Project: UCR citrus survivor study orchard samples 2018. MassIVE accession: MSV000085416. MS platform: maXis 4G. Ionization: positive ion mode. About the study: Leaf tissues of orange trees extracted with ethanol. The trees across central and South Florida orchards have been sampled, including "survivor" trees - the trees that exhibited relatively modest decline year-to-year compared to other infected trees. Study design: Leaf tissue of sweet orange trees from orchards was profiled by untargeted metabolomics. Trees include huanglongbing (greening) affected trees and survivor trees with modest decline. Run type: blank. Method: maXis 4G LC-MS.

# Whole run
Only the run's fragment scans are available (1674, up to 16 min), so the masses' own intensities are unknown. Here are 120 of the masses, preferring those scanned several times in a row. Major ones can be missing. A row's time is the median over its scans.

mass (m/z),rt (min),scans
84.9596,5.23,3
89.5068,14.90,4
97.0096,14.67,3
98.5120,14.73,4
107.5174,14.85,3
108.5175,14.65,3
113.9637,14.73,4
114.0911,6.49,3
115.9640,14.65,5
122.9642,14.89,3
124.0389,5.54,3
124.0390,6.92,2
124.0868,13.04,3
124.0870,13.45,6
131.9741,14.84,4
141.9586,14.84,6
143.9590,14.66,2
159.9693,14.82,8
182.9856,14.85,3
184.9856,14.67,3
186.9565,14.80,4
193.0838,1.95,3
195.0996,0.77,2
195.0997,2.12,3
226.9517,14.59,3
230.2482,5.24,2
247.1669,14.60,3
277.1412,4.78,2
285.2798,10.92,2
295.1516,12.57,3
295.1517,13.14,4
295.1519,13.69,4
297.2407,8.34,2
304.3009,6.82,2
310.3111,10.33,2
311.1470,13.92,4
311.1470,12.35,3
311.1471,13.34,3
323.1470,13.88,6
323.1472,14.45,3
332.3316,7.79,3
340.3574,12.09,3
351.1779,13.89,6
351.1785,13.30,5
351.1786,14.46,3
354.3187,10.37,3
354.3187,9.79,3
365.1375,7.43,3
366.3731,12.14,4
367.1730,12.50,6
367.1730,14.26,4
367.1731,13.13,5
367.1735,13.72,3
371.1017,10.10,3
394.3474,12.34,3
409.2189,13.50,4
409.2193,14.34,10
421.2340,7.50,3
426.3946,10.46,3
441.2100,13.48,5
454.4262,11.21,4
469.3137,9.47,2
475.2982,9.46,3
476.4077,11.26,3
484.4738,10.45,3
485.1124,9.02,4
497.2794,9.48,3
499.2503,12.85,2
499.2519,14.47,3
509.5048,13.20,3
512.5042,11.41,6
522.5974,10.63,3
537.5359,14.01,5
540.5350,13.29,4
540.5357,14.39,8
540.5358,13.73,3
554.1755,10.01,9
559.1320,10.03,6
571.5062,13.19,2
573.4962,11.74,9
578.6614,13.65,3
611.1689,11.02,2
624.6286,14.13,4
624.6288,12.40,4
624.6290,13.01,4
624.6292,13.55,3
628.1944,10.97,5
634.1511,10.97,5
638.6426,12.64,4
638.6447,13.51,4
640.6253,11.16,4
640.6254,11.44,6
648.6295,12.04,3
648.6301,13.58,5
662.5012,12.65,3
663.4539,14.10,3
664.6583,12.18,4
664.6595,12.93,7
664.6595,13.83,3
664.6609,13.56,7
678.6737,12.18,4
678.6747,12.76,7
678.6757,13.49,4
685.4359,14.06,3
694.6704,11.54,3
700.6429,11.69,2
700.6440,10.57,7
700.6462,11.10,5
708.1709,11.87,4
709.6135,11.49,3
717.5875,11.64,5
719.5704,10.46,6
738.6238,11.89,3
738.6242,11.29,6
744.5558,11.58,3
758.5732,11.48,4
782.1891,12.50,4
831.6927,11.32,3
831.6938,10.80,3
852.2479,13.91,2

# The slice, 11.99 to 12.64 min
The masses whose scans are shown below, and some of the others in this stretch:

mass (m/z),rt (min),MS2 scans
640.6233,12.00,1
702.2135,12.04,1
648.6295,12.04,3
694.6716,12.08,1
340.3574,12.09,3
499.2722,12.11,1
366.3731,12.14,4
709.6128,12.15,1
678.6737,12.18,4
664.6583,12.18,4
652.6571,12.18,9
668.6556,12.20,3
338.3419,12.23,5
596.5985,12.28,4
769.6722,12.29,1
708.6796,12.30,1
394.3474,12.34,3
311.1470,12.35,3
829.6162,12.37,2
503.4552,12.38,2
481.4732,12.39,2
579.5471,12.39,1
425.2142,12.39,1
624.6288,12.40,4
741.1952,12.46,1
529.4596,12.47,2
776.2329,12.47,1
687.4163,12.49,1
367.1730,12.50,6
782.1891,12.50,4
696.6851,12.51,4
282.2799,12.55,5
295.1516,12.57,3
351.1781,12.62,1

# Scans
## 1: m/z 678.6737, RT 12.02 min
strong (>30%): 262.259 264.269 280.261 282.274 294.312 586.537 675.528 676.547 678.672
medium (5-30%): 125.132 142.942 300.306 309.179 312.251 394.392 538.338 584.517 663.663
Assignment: Ion formula probably C44H88NO3+. A better scan would help confirm this. Some main peaks are unassigned, so the spectrum may be mixed.

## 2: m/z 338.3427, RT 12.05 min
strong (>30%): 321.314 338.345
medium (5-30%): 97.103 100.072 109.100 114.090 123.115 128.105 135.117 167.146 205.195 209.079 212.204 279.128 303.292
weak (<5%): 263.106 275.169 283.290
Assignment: Small ions: 135.117 C10H15+. No formula scored well. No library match.

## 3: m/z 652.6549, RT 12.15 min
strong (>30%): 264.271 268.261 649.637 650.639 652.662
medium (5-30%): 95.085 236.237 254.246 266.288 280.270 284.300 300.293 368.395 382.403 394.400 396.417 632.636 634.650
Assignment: Small ions: 95.085 C7H11+. No formula scored well. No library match.

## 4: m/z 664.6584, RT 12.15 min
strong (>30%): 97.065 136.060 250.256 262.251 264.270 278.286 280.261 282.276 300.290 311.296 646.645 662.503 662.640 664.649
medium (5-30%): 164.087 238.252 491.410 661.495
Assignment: Losses from the precursor: H2O to 646.645. Small ions: 97.065 C6H9O+. No formula scored well. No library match.

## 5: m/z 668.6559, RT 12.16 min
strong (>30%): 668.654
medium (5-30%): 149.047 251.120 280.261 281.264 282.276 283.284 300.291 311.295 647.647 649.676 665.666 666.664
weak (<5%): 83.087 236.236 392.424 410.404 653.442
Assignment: Ion formula probably C42H86NO4+.

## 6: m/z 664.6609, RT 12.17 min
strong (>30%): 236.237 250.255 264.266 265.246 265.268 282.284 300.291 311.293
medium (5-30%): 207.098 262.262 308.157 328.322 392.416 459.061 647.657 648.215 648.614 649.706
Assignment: Ion formula probably C43H86NO3+.

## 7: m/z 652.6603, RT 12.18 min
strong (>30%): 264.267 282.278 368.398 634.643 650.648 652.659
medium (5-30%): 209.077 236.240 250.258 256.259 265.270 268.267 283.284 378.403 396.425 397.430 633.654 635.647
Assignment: No formula scored well. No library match.

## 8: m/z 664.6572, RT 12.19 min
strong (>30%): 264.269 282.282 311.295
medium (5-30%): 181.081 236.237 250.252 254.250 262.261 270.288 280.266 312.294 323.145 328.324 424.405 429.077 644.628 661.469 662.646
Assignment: Ion formula probably C43H86NO3+. A better scan would help confirm this.

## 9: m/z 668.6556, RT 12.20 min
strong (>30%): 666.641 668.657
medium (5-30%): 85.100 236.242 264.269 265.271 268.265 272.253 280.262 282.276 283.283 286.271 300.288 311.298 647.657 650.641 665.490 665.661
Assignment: Composition C42H86NO4+; not identified further.

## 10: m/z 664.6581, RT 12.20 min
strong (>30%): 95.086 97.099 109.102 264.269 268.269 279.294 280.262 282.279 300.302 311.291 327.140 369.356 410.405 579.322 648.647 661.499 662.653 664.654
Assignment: Level 3: Cer 18:1;O2/25:0 | C43H85NO3 | [M+H]+. Double-bond positions are not determined.
Assigned peaks:
- m/z 95.086 C7H11+
- m/z 109.102 C8H13+
- m/z 264.269 C18H34N+
- m/z 280.262 C18H34NO+
- m/z 282.279 C18H36NO+

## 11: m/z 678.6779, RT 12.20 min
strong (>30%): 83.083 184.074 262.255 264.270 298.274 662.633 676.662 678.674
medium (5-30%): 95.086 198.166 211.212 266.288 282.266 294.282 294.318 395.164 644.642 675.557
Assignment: Small ions: 95.086 C7H11+. No formula scored well. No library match.

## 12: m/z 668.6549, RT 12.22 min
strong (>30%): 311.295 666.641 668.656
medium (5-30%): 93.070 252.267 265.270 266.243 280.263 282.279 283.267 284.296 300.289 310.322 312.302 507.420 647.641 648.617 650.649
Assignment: Ion formula probably C42H86NO4+.

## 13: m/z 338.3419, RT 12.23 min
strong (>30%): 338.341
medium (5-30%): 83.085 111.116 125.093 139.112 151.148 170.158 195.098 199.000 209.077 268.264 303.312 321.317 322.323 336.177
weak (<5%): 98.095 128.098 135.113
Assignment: Ion formula probably C22H44NO+.

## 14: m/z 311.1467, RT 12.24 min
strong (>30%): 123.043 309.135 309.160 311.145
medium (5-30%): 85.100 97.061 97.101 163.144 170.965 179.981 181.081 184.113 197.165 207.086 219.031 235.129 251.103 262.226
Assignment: Small ions: 163.144 C7H19N2O2+, 97.101 C7H13+, 85.100 C6H13+. No formula scored well. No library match.

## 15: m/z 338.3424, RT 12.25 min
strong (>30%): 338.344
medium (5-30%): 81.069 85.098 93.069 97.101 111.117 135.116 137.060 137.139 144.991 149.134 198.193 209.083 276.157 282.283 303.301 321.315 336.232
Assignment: Losses from the precursor: NH3 to 321.315. Small ions: 135.116 C10H15+, 111.117 C8H15+, 97.101 C7H13+. Formula candidates: C22H44NO+ 0.46. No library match.

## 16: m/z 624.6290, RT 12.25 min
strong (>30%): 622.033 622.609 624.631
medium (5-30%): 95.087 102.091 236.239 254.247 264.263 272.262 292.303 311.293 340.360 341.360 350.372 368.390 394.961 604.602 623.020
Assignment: Ion formula probably C40H82NO3+.

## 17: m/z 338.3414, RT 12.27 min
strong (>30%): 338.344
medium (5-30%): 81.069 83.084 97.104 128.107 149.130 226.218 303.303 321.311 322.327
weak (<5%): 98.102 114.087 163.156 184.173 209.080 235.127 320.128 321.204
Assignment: Losses from the precursor: H2O + NH3 to 303.303. No formula scored well. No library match.

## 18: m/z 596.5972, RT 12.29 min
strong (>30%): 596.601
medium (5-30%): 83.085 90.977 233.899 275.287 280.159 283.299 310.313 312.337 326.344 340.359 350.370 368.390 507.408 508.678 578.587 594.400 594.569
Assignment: Ion formula probably C38H78NO3+.

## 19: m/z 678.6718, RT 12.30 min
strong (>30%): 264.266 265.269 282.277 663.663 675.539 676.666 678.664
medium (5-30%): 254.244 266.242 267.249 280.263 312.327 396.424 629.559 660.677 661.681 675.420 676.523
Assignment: Ion formula probably C44H88NO3+. A better scan would help confirm this. Some main peaks are unassigned, so the spectrum may be mixed.

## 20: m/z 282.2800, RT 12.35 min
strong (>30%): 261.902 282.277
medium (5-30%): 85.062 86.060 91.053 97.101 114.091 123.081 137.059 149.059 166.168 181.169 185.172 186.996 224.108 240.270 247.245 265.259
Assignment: Ion formula probably C18H36NO+. A better scan would help confirm this. Some main peaks are unassigned, so the spectrum may be mixed.

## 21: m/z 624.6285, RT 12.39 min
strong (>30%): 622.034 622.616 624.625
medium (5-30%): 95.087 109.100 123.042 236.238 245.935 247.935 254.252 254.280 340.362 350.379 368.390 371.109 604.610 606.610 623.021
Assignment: Ion formula probably C40H82NO3+.

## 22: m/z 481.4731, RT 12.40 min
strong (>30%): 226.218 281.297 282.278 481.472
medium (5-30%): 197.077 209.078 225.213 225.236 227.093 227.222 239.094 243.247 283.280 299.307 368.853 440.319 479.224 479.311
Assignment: No formula scored well. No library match.

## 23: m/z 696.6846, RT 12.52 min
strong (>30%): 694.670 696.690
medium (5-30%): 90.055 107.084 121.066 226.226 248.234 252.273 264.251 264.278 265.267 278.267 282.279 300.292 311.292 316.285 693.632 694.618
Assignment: Ion formula probably C44H90NO4+. A better scan would help confirm this.

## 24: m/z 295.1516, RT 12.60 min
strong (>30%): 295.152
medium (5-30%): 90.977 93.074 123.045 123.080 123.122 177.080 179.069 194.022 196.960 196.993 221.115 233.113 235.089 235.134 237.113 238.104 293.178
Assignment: Ion formula probably C14H24NaO5+. A better scan would help confirm this.

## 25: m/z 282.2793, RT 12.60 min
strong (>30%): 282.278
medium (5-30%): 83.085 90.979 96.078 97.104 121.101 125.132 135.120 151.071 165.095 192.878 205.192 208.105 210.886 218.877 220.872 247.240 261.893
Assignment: Ion formula probably C18H36NO+.

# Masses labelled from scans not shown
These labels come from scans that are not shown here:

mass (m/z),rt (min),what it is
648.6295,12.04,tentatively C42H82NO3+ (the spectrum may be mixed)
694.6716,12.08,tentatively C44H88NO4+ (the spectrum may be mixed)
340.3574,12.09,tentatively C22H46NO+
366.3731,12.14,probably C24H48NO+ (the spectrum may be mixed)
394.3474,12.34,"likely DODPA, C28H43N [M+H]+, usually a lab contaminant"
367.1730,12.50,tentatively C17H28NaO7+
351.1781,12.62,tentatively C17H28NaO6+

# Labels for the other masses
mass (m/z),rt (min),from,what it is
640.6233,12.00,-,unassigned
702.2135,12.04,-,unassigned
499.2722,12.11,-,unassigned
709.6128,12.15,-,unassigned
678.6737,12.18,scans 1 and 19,tentatively C44H88NO3+ (the spectrum may be mixed)
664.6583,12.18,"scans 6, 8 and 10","Cer 18:1;O2/25:0, C43H85NO3 [M+H]+"
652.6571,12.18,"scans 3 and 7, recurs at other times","unassigned (perhaps background, or a peak's tail)"
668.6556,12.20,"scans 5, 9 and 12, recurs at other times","tentatively C42H86NO4+ (perhaps background, or a peak's tail)"
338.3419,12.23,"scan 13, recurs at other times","tentatively C22H44NO+ (perhaps background, or a peak's tail)"
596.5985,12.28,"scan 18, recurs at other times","tentatively C38H78NO3+ (perhaps background, or a peak's tail)"
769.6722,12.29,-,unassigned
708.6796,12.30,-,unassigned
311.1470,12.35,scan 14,unassigned
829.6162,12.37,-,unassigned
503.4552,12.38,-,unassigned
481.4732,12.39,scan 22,unassigned
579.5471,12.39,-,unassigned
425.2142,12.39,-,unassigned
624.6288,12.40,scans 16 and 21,tentatively C40H82NO3+
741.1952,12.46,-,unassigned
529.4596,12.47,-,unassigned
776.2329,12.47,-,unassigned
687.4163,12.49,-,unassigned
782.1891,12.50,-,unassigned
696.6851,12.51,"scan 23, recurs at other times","tentatively C44H90NO4+ (perhaps background, or a peak's tail)"
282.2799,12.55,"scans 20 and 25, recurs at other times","tentatively C18H36NO+ (the spectrum may be mixed) (perhaps background, or a peak's tail)"
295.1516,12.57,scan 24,tentatively C14H24NaO5+